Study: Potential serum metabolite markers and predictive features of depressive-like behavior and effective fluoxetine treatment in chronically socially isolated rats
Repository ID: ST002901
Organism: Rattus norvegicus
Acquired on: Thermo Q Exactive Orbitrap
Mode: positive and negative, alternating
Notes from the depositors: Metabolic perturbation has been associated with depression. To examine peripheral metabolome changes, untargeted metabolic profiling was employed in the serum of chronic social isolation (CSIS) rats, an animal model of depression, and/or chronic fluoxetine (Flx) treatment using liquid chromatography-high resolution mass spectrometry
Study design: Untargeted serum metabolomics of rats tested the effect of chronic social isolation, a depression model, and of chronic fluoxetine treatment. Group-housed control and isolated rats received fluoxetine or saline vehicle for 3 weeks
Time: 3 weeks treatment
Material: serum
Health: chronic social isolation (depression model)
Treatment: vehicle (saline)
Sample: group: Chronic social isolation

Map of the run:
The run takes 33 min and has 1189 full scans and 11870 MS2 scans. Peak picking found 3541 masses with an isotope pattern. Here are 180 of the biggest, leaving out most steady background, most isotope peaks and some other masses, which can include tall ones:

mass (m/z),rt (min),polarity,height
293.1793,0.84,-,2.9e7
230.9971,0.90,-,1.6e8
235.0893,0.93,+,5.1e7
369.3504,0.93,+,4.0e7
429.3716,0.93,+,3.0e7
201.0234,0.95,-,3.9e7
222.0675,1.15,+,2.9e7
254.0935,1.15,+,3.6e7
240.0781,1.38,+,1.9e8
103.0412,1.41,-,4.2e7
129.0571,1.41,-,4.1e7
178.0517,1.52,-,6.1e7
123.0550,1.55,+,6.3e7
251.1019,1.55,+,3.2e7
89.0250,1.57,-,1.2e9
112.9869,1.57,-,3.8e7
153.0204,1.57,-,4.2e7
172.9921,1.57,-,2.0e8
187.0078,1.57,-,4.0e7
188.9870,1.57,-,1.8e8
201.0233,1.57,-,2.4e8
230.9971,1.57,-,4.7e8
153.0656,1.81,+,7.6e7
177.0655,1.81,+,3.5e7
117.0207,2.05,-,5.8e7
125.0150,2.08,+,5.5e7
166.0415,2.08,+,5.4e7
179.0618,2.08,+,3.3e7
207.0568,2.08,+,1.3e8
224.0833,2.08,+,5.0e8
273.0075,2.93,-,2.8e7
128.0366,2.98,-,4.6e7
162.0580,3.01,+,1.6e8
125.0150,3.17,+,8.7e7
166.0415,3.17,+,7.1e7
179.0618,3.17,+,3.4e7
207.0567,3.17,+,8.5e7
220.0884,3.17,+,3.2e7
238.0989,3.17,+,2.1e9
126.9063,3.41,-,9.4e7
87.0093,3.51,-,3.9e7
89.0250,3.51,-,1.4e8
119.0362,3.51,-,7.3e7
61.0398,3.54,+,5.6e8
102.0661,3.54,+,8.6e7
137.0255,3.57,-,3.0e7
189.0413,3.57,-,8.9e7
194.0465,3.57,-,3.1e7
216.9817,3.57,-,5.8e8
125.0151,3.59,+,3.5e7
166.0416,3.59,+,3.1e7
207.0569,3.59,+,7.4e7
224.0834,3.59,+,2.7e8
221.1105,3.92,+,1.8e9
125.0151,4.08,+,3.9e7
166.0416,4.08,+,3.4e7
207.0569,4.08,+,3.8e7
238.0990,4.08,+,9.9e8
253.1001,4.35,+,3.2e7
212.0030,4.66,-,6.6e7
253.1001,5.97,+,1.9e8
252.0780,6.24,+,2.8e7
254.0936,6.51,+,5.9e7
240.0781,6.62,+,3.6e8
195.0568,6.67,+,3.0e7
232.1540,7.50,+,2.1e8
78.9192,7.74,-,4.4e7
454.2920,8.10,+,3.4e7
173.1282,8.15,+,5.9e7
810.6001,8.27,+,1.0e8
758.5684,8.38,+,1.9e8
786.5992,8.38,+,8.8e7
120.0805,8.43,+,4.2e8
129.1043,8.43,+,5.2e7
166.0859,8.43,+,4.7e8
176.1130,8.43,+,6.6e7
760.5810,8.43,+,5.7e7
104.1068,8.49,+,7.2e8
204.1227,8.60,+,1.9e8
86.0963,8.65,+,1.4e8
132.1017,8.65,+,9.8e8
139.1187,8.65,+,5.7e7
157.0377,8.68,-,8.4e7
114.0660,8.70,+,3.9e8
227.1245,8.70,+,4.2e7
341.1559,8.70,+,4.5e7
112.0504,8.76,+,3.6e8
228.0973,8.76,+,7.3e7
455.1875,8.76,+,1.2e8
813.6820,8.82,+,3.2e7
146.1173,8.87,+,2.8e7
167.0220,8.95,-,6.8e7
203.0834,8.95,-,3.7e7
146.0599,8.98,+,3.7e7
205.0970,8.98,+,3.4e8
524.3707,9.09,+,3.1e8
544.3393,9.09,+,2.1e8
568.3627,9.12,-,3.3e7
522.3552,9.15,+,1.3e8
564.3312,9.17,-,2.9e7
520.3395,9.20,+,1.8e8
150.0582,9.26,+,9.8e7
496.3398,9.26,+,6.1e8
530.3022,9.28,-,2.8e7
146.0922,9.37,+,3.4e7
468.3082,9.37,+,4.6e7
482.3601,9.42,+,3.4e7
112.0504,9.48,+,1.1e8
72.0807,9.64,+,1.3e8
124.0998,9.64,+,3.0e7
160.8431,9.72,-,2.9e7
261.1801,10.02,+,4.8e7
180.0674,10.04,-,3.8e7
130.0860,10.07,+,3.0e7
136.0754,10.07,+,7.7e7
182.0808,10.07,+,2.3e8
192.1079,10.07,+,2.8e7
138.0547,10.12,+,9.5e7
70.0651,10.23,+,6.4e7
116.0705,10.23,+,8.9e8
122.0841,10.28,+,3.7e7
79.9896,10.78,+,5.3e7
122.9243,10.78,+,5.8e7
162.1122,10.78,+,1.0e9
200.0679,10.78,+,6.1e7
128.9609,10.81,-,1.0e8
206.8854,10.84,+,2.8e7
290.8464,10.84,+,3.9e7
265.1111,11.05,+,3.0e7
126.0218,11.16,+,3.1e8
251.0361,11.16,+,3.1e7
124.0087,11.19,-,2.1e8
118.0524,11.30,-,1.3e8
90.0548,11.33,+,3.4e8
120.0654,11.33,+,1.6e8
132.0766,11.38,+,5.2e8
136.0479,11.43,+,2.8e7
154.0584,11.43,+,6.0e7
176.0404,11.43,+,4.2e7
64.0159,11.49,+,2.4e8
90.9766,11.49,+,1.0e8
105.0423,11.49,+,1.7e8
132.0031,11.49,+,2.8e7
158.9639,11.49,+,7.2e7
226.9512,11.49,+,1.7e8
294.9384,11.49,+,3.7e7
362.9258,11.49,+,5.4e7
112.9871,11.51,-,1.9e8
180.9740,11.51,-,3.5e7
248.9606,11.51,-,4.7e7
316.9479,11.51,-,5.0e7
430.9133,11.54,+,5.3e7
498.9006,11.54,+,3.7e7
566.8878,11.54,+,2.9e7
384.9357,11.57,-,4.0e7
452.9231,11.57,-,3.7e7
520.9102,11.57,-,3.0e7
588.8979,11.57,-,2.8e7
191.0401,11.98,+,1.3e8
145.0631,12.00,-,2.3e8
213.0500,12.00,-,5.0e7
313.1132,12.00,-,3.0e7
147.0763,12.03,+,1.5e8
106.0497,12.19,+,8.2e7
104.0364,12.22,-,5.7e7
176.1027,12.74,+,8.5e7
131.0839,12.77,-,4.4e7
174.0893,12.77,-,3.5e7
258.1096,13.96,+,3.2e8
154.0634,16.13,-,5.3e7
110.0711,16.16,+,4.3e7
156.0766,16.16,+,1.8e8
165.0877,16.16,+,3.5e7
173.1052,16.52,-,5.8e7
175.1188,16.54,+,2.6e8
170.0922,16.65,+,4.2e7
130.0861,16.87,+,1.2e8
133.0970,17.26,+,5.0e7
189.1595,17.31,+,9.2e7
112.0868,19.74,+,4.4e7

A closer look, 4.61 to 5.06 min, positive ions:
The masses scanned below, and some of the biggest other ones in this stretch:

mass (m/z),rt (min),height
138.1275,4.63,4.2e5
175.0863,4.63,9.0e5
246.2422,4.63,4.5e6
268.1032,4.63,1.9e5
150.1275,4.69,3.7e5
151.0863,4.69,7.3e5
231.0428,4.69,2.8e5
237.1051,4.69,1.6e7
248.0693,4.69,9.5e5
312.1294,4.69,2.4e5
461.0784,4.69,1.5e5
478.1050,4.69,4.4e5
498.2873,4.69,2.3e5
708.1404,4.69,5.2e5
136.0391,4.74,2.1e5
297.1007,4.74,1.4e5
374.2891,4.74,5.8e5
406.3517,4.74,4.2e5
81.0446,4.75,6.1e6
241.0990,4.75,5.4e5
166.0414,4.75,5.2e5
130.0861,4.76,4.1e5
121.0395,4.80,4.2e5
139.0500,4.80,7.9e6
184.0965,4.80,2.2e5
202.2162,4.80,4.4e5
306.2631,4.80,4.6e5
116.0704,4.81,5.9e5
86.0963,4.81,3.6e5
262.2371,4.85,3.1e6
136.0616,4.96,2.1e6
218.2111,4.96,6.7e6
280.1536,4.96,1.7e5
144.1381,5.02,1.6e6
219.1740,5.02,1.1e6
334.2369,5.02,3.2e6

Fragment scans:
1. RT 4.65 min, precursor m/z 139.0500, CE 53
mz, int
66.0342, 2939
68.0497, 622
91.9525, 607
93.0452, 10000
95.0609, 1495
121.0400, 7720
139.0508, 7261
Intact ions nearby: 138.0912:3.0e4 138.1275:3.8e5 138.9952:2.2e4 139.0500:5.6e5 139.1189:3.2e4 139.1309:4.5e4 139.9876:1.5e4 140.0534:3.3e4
Putatively Urocanic acid (C6H6N2O2, [M+H]+): O=C(O)C=Cc1cnc[nH]1.
Peak formulas, by exact mass: 139.0508 = C6H7N2O2+ precursor; 121.0400 = C6H5N2O+ (loss of H2O); 95.0609 = C5H7N2+ (loss of CO2); 93.0452 = C5H5N2+ (loss of CH2O2); 68.0497 = C4H6N+ (loss of C2HNO2); 66.0342 = C4H4N+ (loss of C2H3NO2)

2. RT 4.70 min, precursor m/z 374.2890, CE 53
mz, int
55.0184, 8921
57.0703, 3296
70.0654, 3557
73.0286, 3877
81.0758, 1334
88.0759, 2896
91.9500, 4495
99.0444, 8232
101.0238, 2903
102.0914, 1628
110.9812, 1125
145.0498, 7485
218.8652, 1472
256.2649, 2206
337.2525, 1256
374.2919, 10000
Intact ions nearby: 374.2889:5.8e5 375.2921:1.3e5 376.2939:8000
No confident formula. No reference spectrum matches.

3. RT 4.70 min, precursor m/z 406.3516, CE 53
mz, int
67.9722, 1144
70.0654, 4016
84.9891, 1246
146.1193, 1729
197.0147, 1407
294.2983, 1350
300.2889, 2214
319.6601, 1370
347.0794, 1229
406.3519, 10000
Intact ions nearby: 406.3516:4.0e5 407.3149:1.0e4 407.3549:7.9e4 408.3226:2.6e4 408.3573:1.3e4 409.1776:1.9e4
Ion formula probably C22H48NO5+. A better scan would help confirm this.

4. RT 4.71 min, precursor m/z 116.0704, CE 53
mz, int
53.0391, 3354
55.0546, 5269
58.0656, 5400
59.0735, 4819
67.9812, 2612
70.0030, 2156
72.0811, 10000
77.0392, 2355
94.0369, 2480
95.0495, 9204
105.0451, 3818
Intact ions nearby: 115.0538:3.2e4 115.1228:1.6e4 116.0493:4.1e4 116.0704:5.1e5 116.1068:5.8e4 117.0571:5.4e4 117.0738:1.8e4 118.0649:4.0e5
Ion formula C5H10NO2+; adduct and structure open. May be an in-source fragment.
Peak formulas, by exact mass: 72.0811 = C4H10N+ (loss of CO2); 58.0656 = C3H8N+ (loss of C2H2O2); 55.0546 = C4H7+ (loss of CH3NO2); 53.0391 = C4H5+ (loss of CH5NO2)

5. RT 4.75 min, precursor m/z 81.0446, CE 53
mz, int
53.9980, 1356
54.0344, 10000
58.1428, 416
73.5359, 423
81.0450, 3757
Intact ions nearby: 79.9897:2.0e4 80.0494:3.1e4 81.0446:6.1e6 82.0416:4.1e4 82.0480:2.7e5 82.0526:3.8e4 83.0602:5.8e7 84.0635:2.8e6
C4H5N2+; most likely C4H4N2 as [M+H]+. No structure assigned.
Structure candidates for C4H4N2 [M+H]+, most likely first: Pyrimidine, c1cncnc1, p=29%; Pyridazine, c1ccnnc1, p=7%; Pyrazine, c1cnccn1, p=7%; none of these, p=57%
Peak formulas, by exact mass: 81.0450 = C4H5N2+ precursor; 54.0344 = C3H4N+ (loss of HCN)

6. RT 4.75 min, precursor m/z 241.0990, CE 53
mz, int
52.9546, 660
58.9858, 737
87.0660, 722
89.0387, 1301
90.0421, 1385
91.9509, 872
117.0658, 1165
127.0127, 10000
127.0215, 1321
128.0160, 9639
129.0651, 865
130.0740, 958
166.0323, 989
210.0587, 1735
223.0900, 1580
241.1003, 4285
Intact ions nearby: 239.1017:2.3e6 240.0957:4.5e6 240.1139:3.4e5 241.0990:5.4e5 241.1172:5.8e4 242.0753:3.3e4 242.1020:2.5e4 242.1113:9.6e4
Precursor loses H2O to 223.0900, CH5N to 210.0587. No confident formula. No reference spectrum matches.

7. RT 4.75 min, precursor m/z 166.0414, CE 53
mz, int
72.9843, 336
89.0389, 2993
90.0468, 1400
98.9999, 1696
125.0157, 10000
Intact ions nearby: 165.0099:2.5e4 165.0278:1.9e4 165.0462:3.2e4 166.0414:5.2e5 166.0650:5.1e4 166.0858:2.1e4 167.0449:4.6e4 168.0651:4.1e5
Ion formula C9H9ClN+; adduct and structure open.
Peak formulas, by exact mass: 125.0157 = C7H6Cl+ (loss of C2H3N); 98.9999 = C5H4Cl+ (loss of C4H5N); 90.0468 = C7H6+•; 89.0389 = C7H5+ (loss of C2H4ClN)

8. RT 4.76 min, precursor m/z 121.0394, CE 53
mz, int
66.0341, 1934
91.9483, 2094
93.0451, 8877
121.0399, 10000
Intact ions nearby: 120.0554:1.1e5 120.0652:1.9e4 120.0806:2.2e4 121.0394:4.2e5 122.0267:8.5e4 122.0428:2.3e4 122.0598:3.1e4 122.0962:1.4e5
Elutes with scan 1, and together they fit one molecule, C6H6N2O2, as [M+H]+ there and [M+H-H2O]+ here. So this ion is probably C6H5N2O+.
Peak formulas, by exact mass: 121.0399 = C6H5N2O+ precursor; 93.0451 = C5H5N2+ (loss of CO); 66.0341 = C4H4N+ (loss of C2HNO)

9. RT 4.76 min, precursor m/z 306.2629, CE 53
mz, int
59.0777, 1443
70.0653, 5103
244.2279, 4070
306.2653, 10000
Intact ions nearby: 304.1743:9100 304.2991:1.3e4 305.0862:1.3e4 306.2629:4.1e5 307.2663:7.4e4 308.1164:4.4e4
C16H36NO4+; most likely C16H35NO4 as [M+H]+. No structure assigned. A better scan would help confirm this.
Structure candidates for C16H35NO4 [M+H]+, most likely first: 2-[2-[2-(2-hydroxyethoxy)ethyl-octylamino]ethoxy]ethanol, CCCCCCCCN(CCOCCO)CCOCCO, p=39%; none of these, p=61%
Peak formulas, by exact mass: 306.2653 = C16H36NO4+ precursor; 244.2279 = C14H30NO2+ (loss of C2H6O2); 70.0653 = C4H8N+

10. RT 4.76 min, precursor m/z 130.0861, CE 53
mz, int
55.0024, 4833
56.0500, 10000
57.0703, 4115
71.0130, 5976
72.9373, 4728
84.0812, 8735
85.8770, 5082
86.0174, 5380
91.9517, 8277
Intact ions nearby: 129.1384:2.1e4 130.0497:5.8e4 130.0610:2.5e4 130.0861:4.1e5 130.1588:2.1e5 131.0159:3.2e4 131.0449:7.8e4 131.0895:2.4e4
C6H12NO2+; most likely C6H11NO2 as [M+H]+. No structure assigned.
Structure candidates, most likely first: Pipecolic acid, O=C(O)C1CCCCN1 as [M+H]+, p=49%; 2-amino-6-hydroxyhexanoic acid, NC(CCCCO)C(=O)O as [M+H-H2O]+, p=3%; none of these, p=48%
Peak formulas, by exact mass: 84.0812 = C5H10N+ (loss of CH2O2); 71.0130 = C3H3O2+ (loss of C3H9N); 57.0703 = C4H9+ (loss of C2H3NO2); 56.0500 = C3H6N+ (loss of C3H6O2)

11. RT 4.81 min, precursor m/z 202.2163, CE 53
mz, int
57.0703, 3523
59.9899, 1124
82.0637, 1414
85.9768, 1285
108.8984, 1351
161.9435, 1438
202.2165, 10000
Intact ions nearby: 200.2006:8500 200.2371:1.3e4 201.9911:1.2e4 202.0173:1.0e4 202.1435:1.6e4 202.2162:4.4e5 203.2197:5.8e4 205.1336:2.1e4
Ion formula probably C12H28NO+.

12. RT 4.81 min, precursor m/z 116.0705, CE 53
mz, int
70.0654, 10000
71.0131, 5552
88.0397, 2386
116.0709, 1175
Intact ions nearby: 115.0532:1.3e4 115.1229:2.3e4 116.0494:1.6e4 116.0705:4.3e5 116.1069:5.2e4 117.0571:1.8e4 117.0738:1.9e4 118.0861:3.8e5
Ion formula C5H10NO2+; adduct and structure open. May be an in-source fragment.
Peak formulas, by exact mass: 116.0709 = C5H10NO2+ precursor; 88.0397 = C3H6NO2+ (loss of C2H4); 71.0131 = C3H3O2+ (loss of C2H7N); 70.0654 = C4H8N+ (loss of CH2O2)

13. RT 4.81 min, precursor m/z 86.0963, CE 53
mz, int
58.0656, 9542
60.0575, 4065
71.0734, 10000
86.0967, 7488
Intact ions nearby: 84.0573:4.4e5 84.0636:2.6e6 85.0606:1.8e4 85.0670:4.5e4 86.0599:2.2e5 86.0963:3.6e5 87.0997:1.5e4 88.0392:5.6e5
Ion formula C5H12N+; adduct and structure open. Likely class: Organonitrogen compounds.
Structure candidates, most likely first: 1-ethyl-2-methylaziridine, CCN1CC1C as [M+H]+, p=7%; n,n,n-trimethylethenaminium, C=C[N+](C)(C)C as [M]+, p=6%; none of these, p=87%
Peak formulas, by exact mass: 86.0967 = C5H12N+ precursor; 58.0656 = C3H8N+ (loss of C2H4)

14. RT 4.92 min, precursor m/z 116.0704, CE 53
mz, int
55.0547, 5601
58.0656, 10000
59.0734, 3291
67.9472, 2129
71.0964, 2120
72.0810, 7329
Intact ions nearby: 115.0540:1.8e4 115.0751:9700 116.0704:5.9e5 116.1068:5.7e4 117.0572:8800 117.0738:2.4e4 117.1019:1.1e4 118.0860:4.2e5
Ion formula C5H10NO2+; adduct and structure open.
Structure candidates for C5H10NO2 [M]+, most likely first: C[N+](C)(C)C(=O)C=O (in silico), p=9%; C[N+](C)(C)C1OC1=O (in silico), p=3%; none of these, p=88%
Peak formulas, by exact mass: 72.0810 = C4H10N+ (loss of CO2); 58.0656 = C3H8N+ (loss of C2H2O2); 55.0547 = C4H7+ (loss of CH3NO2)

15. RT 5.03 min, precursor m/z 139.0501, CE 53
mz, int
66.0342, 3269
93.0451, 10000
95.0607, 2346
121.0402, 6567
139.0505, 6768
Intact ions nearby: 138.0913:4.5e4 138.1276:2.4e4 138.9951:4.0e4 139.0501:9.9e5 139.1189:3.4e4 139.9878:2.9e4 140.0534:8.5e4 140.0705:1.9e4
Likely Urocanic acid, O=C(O)C=Cc1cnc[nH]1 (C6H6N2O2, [M+H]+).
Structure candidates for C6H6N2O2 [M+H]+, most likely first: Urocanic acid, O=C(O)C=Cc1cnc[nH]1, p=88%; none of these, p=12%
Peak formulas, by exact mass: 139.0505 = C6H7N2O2+ precursor; 121.0402 = C6H5N2O+ (loss of H2O); 95.0607 = C5H7N2+ (loss of CO2); 93.0451 = C5H5N2+ (loss of CH2O2); 66.0342 = C4H4N+ (loss of C2H3NO2)

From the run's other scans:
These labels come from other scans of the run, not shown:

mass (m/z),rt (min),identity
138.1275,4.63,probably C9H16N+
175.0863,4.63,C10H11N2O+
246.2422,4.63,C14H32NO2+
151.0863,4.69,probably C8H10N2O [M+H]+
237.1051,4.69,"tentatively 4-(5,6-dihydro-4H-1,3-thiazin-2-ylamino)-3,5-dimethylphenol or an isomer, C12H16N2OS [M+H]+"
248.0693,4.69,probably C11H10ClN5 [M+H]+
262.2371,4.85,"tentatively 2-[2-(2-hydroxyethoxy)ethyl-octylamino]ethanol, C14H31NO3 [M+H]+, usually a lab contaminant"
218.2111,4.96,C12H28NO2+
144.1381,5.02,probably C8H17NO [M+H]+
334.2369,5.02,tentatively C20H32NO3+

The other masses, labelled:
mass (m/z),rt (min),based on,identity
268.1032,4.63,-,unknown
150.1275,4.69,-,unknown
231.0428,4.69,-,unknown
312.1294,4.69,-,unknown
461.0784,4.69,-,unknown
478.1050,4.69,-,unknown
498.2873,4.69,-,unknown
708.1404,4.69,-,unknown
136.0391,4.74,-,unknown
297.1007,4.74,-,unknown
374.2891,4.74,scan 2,unknown
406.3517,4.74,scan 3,tentatively C22H48NO5+
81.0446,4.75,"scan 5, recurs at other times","probably C4H4N2 [M+H]+ (perhaps background, or a peak's tail)"
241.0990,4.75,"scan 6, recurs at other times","unknown (perhaps background, or a peak's tail)"
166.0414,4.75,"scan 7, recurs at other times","C9H9ClN+ (perhaps background, or a peak's tail)"
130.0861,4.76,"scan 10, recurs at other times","probably C6H11NO2 [M+H]+ (perhaps background, or a peak's tail)"
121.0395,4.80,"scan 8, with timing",probably [M+H-H2O]+ of the molecule that gives 139.0500 (putatively Urocanic acid)
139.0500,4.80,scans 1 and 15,"putatively Urocanic acid, C6H6N2O2 [M+H]+"
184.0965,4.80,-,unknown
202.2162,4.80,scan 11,tentatively C12H28NO+
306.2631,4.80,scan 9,probably C16H35NO4 [M+H]+
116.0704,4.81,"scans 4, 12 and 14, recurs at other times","C5H10NO2+ (perhaps background, or a peak's tail)"
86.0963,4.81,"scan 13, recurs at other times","C5H12N+ (perhaps background, or a peak's tail)"
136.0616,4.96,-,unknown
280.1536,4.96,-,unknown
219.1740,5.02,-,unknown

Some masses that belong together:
- At 4.80 min, 2 masses probably come from one molecule, putatively Urocanic acid (C6H6N2O2): 139.0500 [M+H]+ and 121.0395 [M+H-H2O]+.